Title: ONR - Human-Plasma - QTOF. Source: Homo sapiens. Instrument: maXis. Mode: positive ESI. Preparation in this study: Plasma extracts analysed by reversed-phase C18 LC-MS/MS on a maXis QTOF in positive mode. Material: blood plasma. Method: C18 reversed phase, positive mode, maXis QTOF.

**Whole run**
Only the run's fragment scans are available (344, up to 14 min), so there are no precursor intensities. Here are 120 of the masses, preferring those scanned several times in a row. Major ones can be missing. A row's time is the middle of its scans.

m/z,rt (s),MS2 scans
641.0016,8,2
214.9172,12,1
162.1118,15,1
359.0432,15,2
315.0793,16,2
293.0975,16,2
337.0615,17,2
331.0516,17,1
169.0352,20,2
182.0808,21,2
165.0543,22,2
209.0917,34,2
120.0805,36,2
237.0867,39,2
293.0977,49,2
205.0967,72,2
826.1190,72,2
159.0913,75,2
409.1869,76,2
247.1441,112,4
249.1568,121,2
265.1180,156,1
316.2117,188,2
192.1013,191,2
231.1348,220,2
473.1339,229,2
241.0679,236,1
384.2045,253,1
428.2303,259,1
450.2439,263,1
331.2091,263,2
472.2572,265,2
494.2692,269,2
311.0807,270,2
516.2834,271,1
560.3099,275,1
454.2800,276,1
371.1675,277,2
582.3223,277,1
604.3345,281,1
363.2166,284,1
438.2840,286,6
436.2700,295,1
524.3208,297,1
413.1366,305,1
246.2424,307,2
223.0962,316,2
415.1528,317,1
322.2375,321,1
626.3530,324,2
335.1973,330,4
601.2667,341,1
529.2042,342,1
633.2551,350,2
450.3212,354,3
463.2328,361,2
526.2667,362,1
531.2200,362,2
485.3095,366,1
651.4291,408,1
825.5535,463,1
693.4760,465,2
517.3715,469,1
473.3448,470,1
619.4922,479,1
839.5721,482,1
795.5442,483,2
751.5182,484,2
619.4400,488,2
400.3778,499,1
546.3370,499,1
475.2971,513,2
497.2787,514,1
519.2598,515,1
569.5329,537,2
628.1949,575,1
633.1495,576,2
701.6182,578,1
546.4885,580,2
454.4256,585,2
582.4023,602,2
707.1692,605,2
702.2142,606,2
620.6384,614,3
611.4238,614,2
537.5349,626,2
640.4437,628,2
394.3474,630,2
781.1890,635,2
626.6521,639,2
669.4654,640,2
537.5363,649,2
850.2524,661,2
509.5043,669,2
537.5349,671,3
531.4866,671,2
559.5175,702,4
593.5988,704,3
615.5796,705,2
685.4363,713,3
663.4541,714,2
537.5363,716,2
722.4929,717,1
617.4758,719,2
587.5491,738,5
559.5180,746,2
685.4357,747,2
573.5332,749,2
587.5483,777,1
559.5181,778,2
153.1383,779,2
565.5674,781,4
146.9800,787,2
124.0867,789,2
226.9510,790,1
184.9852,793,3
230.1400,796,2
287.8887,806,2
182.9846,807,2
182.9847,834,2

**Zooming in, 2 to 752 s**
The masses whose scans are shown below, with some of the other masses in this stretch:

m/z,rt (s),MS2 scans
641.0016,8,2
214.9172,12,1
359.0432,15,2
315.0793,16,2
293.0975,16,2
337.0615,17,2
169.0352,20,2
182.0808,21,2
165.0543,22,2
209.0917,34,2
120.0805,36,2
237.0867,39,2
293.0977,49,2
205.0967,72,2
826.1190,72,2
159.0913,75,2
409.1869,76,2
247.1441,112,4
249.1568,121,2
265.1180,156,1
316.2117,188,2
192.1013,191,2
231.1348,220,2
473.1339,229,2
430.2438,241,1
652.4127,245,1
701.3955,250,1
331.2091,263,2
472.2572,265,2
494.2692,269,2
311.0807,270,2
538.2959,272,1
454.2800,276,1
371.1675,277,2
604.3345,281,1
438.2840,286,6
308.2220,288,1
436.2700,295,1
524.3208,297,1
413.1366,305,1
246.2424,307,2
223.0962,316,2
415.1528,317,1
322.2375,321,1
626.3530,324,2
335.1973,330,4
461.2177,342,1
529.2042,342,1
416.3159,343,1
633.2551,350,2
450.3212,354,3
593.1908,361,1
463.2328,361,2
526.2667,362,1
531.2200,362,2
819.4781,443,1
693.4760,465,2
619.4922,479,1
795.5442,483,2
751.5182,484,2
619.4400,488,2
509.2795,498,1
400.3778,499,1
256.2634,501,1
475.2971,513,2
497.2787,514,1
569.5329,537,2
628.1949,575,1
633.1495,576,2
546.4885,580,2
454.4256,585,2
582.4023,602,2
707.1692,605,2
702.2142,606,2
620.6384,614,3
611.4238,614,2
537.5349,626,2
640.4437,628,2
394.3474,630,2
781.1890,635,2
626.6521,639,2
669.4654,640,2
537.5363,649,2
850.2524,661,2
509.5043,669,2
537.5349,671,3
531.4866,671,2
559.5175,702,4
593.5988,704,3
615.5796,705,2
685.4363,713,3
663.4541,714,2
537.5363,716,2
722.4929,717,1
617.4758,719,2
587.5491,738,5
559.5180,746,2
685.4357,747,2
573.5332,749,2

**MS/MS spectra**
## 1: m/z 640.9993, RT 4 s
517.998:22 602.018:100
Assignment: Likely inorganic or metal-containing ion. This scan alone may not settle the call.

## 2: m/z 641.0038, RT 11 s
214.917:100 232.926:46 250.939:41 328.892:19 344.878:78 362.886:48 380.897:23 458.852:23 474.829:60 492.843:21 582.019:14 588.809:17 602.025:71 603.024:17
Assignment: Likely inorganic or metal-containing ion.

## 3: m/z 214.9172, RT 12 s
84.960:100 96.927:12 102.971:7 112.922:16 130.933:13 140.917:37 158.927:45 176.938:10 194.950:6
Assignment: Likely inorganic or metal-containing ion.

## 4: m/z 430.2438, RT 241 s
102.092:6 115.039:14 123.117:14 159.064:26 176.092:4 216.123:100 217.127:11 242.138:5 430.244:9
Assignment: Likely COC(=O)CCC(=O)OCCN1C(C)(C)CC(OC(=O)CCC(=O)OC)CC1(C)C (C21H35NO8, [M+H]+).
Peaks: m/z 430.244 precursor | m/z 242.138 C12H20NO4+ | m/z 216.123 C10H18NO4+ | m/z 159.064 C7H11O4+ | m/z 123.117 C9H15+ | m/z 115.039 C5H7O3+ | m/z 102.092 C5H12NO+
Structure candidates for C21H35NO8 [M+H]+, most likely first: 78% COC(=O)CCC(=O)OCCN1C(C)(C)CC(OC(=O)CCC(=O)OC)CC1(C)C | 22% not listed

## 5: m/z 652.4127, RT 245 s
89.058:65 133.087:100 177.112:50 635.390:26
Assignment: Tentatively HO-PEG14-OH, OCCOCCOCCOCCOCCOCCOCCOCCOCCOCCOCCOCCOCCOCCO (C28H58O15, [M+NH4]+). Likely class: Organooxygen compounds.
Peaks: m/z 177.112 C8H17O4+ | m/z 133.087 C6H13O3+
Structure candidates for C28H58O15 [M+NH4]+, most likely first: 62% HO-PEG14-OH, OCCOCCOCCOCCOCCOCCOCCOCCOCCOCCOCCOCCOCCOCCO | 38% not listed

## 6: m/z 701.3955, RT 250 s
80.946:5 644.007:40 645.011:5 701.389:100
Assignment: Best ion formula, uncertain: C30H62NaO16+. This ion alone may not settle the call.

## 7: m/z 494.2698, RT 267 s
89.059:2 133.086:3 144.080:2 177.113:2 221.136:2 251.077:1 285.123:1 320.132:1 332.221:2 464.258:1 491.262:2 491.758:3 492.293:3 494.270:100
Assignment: Losses from the precursor: CH2O to 464.258. Low-mass fragments fit 144.080 C10H10N+, 133.086 C6H13O3+, 89.059 C4H9O2+. Commonly read as 133.086 (polyethylene glycol unit), 89.059 (polyethylene glycol unit), though other structures fit.

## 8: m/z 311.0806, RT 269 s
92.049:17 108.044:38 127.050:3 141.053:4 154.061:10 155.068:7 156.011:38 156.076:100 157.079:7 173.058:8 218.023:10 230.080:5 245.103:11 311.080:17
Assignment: Likely Sulfadimethoxine, COc1cc(NS(=O)(=O)c2ccc(N)cc2)nc(OC)n1 (C12H14N4O4S, [M+H]+).
Peaks: m/z 311.080 precursor | m/z 245.103 C12H13N4O2+ | m/z 218.023 C6H8N3O4S+ | m/z 156.076 C6H10N3O2+ | m/z 156.011 C6H6NO2S+ | m/z 154.061 C6H8N3O2+ | m/z 108.044 C6H6NO+ | m/z 92.049 C6H6N+
Structure candidates for C12H14N4O4S [M+H]+, most likely first: 79% Sulfadimethoxine, COc1cc(NS(=O)(=O)c2ccc(N)cc2)nc(OC)n1 | 9% sulphamoprine, COc1cc(OC)nc(NS(=O)(=O)c2ccc(N)cc2)n1 | 5% Sulfadoxine, COc1ncnc(NS(=O)(=O)c2ccc(N)cc2)c1OC | 7% not listed

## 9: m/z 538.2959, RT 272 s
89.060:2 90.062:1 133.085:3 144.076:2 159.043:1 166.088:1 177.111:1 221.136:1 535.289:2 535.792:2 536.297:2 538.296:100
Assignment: Low-mass fragments fit 144.076 C5H10N3O2+, 89.060 C4H9O2+. Commonly read as 89.060 (polyethylene glycol unit), though other structures fit.

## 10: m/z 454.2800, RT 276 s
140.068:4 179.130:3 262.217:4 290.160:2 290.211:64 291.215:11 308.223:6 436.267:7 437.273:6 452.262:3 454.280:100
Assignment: C24H40NO7+; most likely C24H39NO7 as [M+H]+. No structure assigned.
Peaks: m/z 454.280 precursor | m/z 436.267 C24H38NO6+ | m/z 290.211 C18H28NO2+ | m/z 262.217 C17H28NO+

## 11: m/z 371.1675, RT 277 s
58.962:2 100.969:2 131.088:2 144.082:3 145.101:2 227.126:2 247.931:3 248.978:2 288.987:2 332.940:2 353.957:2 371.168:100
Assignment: Best ion formula, uncertain: C16H28NaO8+. This scan alone may not settle the call.

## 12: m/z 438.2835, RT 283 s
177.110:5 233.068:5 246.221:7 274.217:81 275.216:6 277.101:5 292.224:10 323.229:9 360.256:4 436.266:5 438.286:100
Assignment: Best ion formula, uncertain: C24H40NO6+.
Peaks: m/z 438.286 precursor | m/z 274.217 C18H28NO+ | m/z 246.221 C17H28N+

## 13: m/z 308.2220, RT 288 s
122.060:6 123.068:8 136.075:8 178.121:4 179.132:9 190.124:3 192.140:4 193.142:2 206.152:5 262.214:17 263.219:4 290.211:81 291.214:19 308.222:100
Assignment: C18H30NO3+; most likely C18H29NO3 as [M+H]+. No structure assigned. This scan alone may not settle the call.
Peaks: m/z 308.222 precursor | m/z 290.211 C18H28NO2+ | m/z 136.075 C8H10NO+ | m/z 123.068 C7H9NO+• | m/z 122.060 C7H8NO+
Structure candidates for C18H29NO3 [M+H]+, most likely first: 5% 1-hydroxy-12-(5-hydroxy-6-methylpyridin-2-yl)dodecan-6-one, Cc1nc(CCCCCCC(=O)CCCCCO)ccc1O | 3% 12-(4-hydroxyanilino)dodecanoic acid, O=C(O)CCCCCCCCCCCNc1ccc(O)cc1 | 3% O=C(O)CC1(CN2CC3(CCCCC3)CC2=O)CCCCC1 | 89% not listed

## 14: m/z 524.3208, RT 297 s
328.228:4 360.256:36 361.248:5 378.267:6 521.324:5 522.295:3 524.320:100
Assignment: The ion is C28H46NO8+. This scan alone may not settle the call.

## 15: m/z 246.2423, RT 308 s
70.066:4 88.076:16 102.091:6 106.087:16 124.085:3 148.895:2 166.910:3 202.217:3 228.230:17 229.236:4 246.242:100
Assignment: The ion is C14H32NO2+. This scan alone may not settle the call.

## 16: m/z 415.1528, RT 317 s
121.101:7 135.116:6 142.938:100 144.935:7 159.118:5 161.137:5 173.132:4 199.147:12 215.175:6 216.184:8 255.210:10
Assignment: Low-mass fragments fit 135.116 C10H15+, 121.101 C9H13+.

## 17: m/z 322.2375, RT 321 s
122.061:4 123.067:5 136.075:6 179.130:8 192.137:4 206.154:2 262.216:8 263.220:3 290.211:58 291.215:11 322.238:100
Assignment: [M+H]+ of C19H31NO3; a weak lead is methyl 12-(5-hydroxy-6-methyl-2-pyridinyl)dodecanoate, COC(=O)CCCCCCCCCCCc1ccc(O)c(C)n1 or something close to it.
Peaks: m/z 322.238 precursor | m/z 290.211 C18H28NO2+ | m/z 262.216 C17H28NO+ | m/z 192.137 C12H18NO+ | m/z 179.130 C11H17NO+• | m/z 136.075 C8H10NO+
Structure candidates for C19H31NO3 [M+H]+, most likely first: 27% methyl 12-(5-hydroxy-6-methyl-2-pyridinyl)dodecanoate, COC(=O)CCCCCCCCCCCc1ccc(O)c(C)n1 | 73% not listed

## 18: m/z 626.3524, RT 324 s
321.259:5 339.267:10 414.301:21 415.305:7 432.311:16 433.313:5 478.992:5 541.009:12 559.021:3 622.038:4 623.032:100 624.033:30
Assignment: C32H52NO11+; most likely C32H51NO11 as [M+H]+. No structure assigned. Much of the strong signal is not assigned to this ion.

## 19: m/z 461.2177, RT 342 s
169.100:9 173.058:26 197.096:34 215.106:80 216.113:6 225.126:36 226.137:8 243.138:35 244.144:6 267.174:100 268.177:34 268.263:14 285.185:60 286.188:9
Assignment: C25H33O8+; most likely C25H32O8 as [M+H]+. No structure assigned.
Peaks: m/z 285.185 C19H25O2+ | m/z 267.174 C19H23O+ | m/z 243.138 C16H19O2+ | m/z 225.126 C16H17O+ | m/z 215.106 C14H15O2+ | m/z 197.096 C14H13O+ | m/z 169.100 C13H13+

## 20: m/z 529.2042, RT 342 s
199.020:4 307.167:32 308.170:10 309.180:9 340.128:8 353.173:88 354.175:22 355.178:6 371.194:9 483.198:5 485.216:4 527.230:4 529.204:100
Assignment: Best ion formula, uncertain: C26H34NaO10+. This ion alone may not settle the call.
Peaks: m/z 529.204 precursor | m/z 485.216 C25H34NaO8+ | m/z 483.198 C25H32NaO8+

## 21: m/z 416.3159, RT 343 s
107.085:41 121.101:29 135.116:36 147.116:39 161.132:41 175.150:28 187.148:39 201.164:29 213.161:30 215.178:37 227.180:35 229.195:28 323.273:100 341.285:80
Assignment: [M+H-H2O]+ of C26H43NO4; probably Glycolithocholic acid, CC(CCC(=O)NCC(=O)O)C1CCC2C3CCC4CC(O)CCC4(C)C3CCC12C or a near isomer. Likely class: Steroids and steroid derivatives.
Peaks: m/z 341.285 C24H37O+ | m/z 323.273 C24H35+ | m/z 229.195 C17H25+ | m/z 227.180 C17H23+ | m/z 215.178 C16H23+ | m/z 201.164 C15H21+ | m/z 187.148 C14H19+ | m/z 161.132 C12H17+ | m/z 147.116 C11H15+ | m/z 135.116 C10H15+ | m/z 121.101 C9H13+ | m/z 107.085 C8H11+
Structure candidates for C26H43NO4 [M+H-H2O]+, most likely first: 18% Glycolithocholic acid, CC(CCC(=O)NCC(=O)O)C1CCC2C3CCC4CC(O)CCC4(C)C3CCC12C | 82% not listed

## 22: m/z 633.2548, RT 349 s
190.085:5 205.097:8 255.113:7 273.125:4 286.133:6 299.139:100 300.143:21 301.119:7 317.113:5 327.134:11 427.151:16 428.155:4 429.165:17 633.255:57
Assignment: Best ion formula, uncertain: C33H37N4O9+.
Peaks: m/z 633.255 precursor | m/z 429.165 C22H25N2O7+ | m/z 327.134 C18H19N2O4+ | m/z 317.113 C16H17N2O5+ | m/z 301.119 C16H17N2O4+ | m/z 299.139 C17H19N2O3+ | m/z 286.133 C19H16N3+ | m/z 255.113 C15H15N2O2+ | m/z 205.097 C11H13N2O2+ | m/z 190.085 C11H12NO2+

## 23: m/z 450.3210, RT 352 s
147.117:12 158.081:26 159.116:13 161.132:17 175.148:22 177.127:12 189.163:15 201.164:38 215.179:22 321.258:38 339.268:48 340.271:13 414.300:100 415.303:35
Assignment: Likely Glycoursodeoxycholic acid, CC(CCC(=O)NCC(=O)O)C1CCC2C3C(O)CC4CC(O)CCC4(C)C3CCC12C (C26H43NO5, [M+H]+).
Peaks: m/z 414.300 C26H40NO3+ | m/z 339.268 C24H35O+ | m/z 321.258 C24H33+ | m/z 215.179 C16H23+ | m/z 201.164 C15H21+ | m/z 189.163 C14H21+ | m/z 177.127 C12H17O+ | m/z 175.148 C13H19+ | m/z 161.132 C12H17+ | m/z 159.116 C12H15+ | m/z 158.081 C7H12NO3+ | m/z 147.117 C11H15+
Structure candidates for C26H43NO5 [M+H]+, most likely first: 83% Glycoursodeoxycholic acid, CC(CCC(=O)NCC(=O)O)C1CCC2C3C(O)CC4CC(O)CCC4(C)C3CCC12C | 3% glycodeoxycholic acid, CC(CCC(=O)NCC(=O)O)C1CCC2C3CCC4CC(O)CCC4(C)C3CC(O)C12C | 14% not listed

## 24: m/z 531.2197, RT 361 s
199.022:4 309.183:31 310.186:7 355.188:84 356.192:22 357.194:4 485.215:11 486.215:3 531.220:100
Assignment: C26H36NaO10+; most likely C26H36O10 as [M+Na]+. No structure assigned.
Peaks: m/z 531.220 precursor | m/z 485.215 C25H34NaO8+ | m/z 355.188 C20H28NaO4+

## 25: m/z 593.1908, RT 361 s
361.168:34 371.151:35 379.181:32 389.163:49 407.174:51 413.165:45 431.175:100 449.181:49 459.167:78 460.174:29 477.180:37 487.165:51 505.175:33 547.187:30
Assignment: Tentative formulas, best first: C34H29N2O8+ 0.20. Losses from the precursor: CH2O2 to 547.187.

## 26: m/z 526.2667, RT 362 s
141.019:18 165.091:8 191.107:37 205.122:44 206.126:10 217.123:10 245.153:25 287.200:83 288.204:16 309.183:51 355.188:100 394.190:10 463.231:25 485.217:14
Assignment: C26H40NO10+; most likely C26H36O10 as [M+NH4]+. No structure assigned.
Peaks: m/z 463.231 C25H35O8+ | m/z 287.200 C19H27O2+ | m/z 245.153 C16H21O2+ | m/z 217.123 C14H17O2+ | m/z 205.122 C13H17O2+ | m/z 191.107 C12H15O2+ | m/z 165.091 C10H13O2+ | m/z 141.019 C6H5O4+

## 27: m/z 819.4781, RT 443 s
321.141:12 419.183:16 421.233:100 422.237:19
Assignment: Best ion formula, uncertain: C36H78NaO14P2+.

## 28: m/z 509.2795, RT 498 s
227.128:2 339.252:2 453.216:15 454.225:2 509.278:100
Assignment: C29H43NaO4P+; most likely C29H43O4P as [M+Na]+. No structure assigned. This ion alone may not settle the call.
Peaks: m/z 509.278 precursor | m/z 454.225 C25H36NaO4P+• | m/z 453.216 C25H35NaO4P+

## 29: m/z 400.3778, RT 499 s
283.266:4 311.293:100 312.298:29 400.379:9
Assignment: Best ion formula, uncertain: C24H50NO3+.
Peaks: m/z 400.379 precursor | m/z 311.293 C20H39O2+
Structure candidates for C24H50NO3 [M]+, most likely first: 45% 2-hydroxyethyl-dimethyl-(2-octadecanoyloxyethyl)azanium, CCCCCCCCCCCCCCCCCC(=O)OCC[N+](C)(C)CCO | 55% not listed

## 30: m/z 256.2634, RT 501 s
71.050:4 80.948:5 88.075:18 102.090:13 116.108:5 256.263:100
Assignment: [M+H]+ of C16H33NO; a weak lead is Palmitamide, CCCCCCCCCCCCCCCC(N)=O or something close to it.
Peaks: m/z 256.263 precursor | m/z 116.108 C6H14NO+ | m/z 102.090 C5H12NO+ | m/z 88.075 C4H10NO+ | m/z 71.050 C4H7O+
Structure candidates for C16H33NO [M+H]+, most likely first: 26% Palmitamide, CCCCCCCCCCCCCCCC(N)=O | 4% N-ethyltetradecanamide, CCCCCCCCCCCCCC(=O)NCC | 70% not listed

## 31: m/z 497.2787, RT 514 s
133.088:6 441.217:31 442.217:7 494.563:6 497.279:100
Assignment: Best ion formula, uncertain: C32H37N2O3+. This scan alone may not settle the call.
Peaks: m/z 497.279 precursor | m/z 441.217 C28H29N2O3+

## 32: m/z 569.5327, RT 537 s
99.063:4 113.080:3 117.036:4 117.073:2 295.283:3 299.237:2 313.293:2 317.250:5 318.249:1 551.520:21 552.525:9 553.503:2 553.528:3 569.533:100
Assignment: Losses from the precursor: H2O to 551.520.

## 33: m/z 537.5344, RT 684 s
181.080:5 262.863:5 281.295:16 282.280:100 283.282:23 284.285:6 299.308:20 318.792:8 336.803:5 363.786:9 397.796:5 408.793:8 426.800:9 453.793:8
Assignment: [M+H]+ of C34H68N2O2; a weak lead is N-[2-(hexadecanoylamino)ethyl]hexadecanamide, CCCCCCCCCCCCCCCC(=O)NCCNC(=O)CCCCCCCCCCCCCCC or something close to it.
Peaks: m/z 282.280 C18H36NO+ | m/z 281.295 C18H37N2+

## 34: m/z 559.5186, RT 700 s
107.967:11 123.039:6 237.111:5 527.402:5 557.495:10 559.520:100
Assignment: Best ion formula, uncertain: C34H68N2NaO2+. This ion alone may not settle the call.

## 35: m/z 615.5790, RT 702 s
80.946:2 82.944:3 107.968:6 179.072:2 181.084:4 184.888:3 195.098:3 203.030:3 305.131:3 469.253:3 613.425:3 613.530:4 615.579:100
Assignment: Best ion formula, uncertain: C38H76N2NaO2+. This ion alone may not settle the call.

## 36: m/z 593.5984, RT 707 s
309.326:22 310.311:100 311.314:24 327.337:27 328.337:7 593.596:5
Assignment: [M+H]+ of C38H76N2O2; probably CCCCCCCCCCCCCCCCCC(=O)NCCNC(=O)CCCCCCCCCCCCCCCCC or a near isomer.
Peaks: m/z 593.596 precursor | m/z 327.337 C20H43N2O+ | m/z 310.311 C20H40NO+ | m/z 309.326 C20H41N2+

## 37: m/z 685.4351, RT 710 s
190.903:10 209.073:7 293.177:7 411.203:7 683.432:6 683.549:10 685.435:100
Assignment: The ion is C42H63NaO4P+. This ion alone may not settle the call.

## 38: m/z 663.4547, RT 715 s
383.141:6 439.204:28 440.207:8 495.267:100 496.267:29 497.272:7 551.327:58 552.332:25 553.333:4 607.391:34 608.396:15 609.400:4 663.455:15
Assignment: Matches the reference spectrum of Tris(2,4-di-tert-butylphenyl)phosphate. Formula C42H63O4P, ion [M+H]+, structure CC(C)(C)c1cc(C(C)(C)C)ccc1OP(=O)(Oc1ccc(C(C)(C)C)cc1C(C)(C)C)Oc1ccc(C(C)(C)C)cc1C(C)(C)C.
Peaks: m/z 663.455 precursor | m/z 607.391 C38H56O4P+ | m/z 551.327 C34H48O4P+ | m/z 495.267 C30H40O4P+ | m/z 439.204 C26H32O4P+ | m/z 383.141 C22H24O4P+

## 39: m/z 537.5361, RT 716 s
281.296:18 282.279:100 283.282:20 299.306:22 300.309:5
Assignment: [M+H]+ of C34H68N2O2; a weak lead is N-[2-(hexadecanoylamino)ethyl]hexadecanamide, CCCCCCCCCCCCCCCC(=O)NCCNC(=O)CCCCCCCCCCCCCCC or something close to it.
Peaks: m/z 299.306 C18H39N2O+ | m/z 282.279 C18H36NO+ | m/z 281.296 C18H37N2+

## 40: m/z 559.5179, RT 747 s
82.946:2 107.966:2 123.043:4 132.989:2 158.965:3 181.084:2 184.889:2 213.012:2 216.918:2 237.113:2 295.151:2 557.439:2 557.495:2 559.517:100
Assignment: Likely inorganic or metal-containing ion. This scan alone may not settle the call.

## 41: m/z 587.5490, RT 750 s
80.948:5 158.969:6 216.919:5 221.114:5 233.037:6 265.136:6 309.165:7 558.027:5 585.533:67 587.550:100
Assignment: Likely inorganic or metal-containing ion. This scan alone may not settle the call.

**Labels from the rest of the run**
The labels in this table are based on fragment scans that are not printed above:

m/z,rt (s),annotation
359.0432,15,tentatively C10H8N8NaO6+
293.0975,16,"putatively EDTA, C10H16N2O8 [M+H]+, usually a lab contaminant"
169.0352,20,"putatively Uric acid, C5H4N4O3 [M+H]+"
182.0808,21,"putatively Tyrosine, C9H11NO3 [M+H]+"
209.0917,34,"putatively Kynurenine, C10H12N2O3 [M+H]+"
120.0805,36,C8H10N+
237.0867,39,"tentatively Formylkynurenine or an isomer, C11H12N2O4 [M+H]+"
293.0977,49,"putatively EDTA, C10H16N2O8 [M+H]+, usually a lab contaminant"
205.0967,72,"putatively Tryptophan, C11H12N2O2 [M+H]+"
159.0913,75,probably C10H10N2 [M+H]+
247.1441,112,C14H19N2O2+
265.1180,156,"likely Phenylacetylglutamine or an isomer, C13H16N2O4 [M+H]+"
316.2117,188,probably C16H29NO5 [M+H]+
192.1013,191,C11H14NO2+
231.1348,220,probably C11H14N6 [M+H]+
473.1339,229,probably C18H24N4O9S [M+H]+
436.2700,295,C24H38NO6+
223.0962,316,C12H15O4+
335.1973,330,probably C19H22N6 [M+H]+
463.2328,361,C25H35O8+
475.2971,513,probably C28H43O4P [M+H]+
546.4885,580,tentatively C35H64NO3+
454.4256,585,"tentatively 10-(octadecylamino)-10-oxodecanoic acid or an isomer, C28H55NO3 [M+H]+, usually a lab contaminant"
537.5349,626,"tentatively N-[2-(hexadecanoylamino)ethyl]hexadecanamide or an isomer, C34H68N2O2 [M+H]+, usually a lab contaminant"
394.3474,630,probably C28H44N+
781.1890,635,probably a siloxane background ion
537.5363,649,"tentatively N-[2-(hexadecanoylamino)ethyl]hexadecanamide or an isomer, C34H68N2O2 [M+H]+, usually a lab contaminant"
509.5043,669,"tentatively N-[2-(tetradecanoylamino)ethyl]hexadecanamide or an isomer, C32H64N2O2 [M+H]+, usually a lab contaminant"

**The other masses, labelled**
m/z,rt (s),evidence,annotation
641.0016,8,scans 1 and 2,probably an inorganic or metal-containing ion
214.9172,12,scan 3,probably an inorganic or metal-containing ion
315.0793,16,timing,"probably [M+Na]+ of the molecule that gives 293.0975 (putatively EDTA), usually a lab contaminant"
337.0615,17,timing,"probably [M+2Na-H]+ of the molecule that gives 293.0975 (putatively EDTA), usually a lab contaminant"
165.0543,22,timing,probably [M+H-NH3]+ of the molecule that gives 182.0808 (putatively Tyrosine)
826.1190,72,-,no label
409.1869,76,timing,probably [2M+H]+ of the molecule that gives 205.0967 (putatively Tryptophan)
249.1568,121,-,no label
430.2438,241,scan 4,"likely COC(=O)CCC(=O)OCCN1C(C)(C)CC(OC(=O)CCC(=O)OC)CC1(C)C, C21H35NO8 [M+H]+, usually a lab contaminant"
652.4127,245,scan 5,"tentatively HO-PEG14-OH, C28H58O15 [M+NH4]+, usually a lab contaminant"
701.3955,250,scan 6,tentatively C30H62NaO16+
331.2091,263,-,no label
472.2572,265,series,"likely an ethoxylated polymer, in a series with steps of C2H4O"
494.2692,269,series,"likely an ethoxylated polymer, in a series with steps of C2H4O"
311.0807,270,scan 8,"likely Sulfadimethoxine, C12H14N4O4S [M+H]+, often an added standard"
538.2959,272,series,"likely an ethoxylated polymer, in a series with steps of C2H4O"
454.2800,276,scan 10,probably C24H39NO7 [M+H]+
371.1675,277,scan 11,tentatively C16H28NaO8+
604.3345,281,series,"likely an ethoxylated polymer, in a series with steps of C2H4O"
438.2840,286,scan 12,tentatively C24H40NO6+
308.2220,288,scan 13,probably C18H29NO3 [M+H]+
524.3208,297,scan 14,probably C28H46NO8+
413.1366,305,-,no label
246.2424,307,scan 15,probably C14H32NO2+
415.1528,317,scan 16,no label
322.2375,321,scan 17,"tentatively methyl 12-(5-hydroxy-6-methyl-2-pyridinyl)dodecanoate or an isomer, C19H31NO3 [M+H]+"
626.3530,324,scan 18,probably C32H51NO11 [M+H]+ (the spectrum may be mixed)
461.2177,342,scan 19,probably C25H32O8 [M+H]+
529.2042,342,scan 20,tentatively C26H34NaO10+
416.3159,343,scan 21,"likely Glycolithocholic acid or an isomer, C26H43NO4 [M+H-H2O]+"
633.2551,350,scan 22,tentatively C33H37N4O9+
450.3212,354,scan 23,"likely Glycoursodeoxycholic acid, C26H43NO5 [M+H]+"
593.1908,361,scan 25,no label
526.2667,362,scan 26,probably C26H36O10 [M+NH4]+
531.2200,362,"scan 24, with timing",probably [M+Na]+ of the molecule that gives 526.2667 (C26H36O10)
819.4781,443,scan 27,tentatively C36H78NaO14P2+
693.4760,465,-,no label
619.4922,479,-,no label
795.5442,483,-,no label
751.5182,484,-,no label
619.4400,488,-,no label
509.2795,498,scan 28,probably C29H43O4P [M+Na]+
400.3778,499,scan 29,tentatively C24H50NO3+
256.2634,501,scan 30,"tentatively Palmitamide or an isomer, C16H33NO [M+H]+, usually a lab contaminant"
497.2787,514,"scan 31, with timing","tentatively C32H37N2O3+, though it may just be [M+Na]+ of the molecule that gives 475.2971 (C28H43O4P)"
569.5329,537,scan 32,no label
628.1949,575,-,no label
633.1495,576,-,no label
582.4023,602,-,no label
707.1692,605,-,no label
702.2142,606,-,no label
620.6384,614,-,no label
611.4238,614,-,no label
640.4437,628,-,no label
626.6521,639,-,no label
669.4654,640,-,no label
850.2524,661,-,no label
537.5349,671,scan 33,"tentatively N-[2-(hexadecanoylamino)ethyl]hexadecanamide or an isomer, C34H68N2O2 [M+H]+, usually a lab contaminant"
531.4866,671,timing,"probably [M+Na]+ of the molecule that gives 509.5043 (C32H64N2O2), usually a lab contaminant"
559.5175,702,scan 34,tentatively C34H68N2NaO2+
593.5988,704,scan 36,"likely CCCCCCCCCCCCCCCCCC(=O)NCCNC(=O)CCCCCCCCCCCCCCCCC or an isomer, C38H76N2O2 [M+H]+, usually a lab contaminant"
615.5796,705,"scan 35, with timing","probably [M+Na]+ of the molecule that gives 593.5988 (C38H76N2O2), usually a lab contaminant"
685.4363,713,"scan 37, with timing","probably [M+Na]+ of the molecule that gives 663.4541 (putatively Tris(2,4-di-tert-butylphenyl)phosphate), usually a lab contaminant"
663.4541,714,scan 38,"putatively Tris(2,4-di-tert-butylphenyl)phosphate, C42H63O4P [M+H]+, usually a lab contaminant"
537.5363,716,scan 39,"tentatively N-[2-(hexadecanoylamino)ethyl]hexadecanamide or an isomer, C34H68N2O2 [M+H]+, usually a lab contaminant"
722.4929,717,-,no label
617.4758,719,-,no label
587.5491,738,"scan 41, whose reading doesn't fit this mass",no label
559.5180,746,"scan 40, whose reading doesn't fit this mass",no label
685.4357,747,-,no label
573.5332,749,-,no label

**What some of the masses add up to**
- At 16 s, 3 masses probably come from one molecule, putatively EDTA (C10H16N2O8), usually a lab contaminant: 293.0975 [M+H]+, 315.0793 [M+Na]+ and 337.0615 [M+2Na-H]+.
- At 21 s, 2 masses probably come from one molecule, putatively Tyrosine (C9H11NO3): 182.0808 [M+H]+ and 165.0543 [M+H-NH3]+.
- At 72 s, 2 masses probably come from one molecule, putatively Tryptophan (C11H12N2O2): 205.0967 [M+H]+ and 409.1869 [2M+H]+.
- At 362 s, 2 masses probably come from one molecule, C26H36O10: 526.2667 [M+NH4]+ and 531.2200 [M+Na]+.
- At 669 s, 2 masses probably come from one molecule, tentatively N-[2-(tetradecanoylamino)ethyl]hexadecanamide or an isomer (C32H64N2O2), usually a lab contaminant: 509.5043 [M+H]+ and 531.4866 [M+Na]+.
- At 704 s, 2 masses probably come from one molecule, likely CCCCCCCCCCCCCCCCCC(=O)NCCNC(=O)CCCCCCCCCCCCCCCCC or an isomer (C38H76N2O2), usually a lab contaminant: 593.5988 [M+H]+ and 615.5796 [M+Na]+.
- At 714 s, 2 masses probably come from one molecule, putatively Tris(2,4-di-tert-butylphenyl)phosphate (C42H63O4P), usually a lab contaminant: 663.4541 [M+H]+ and 685.4363 [M+Na]+.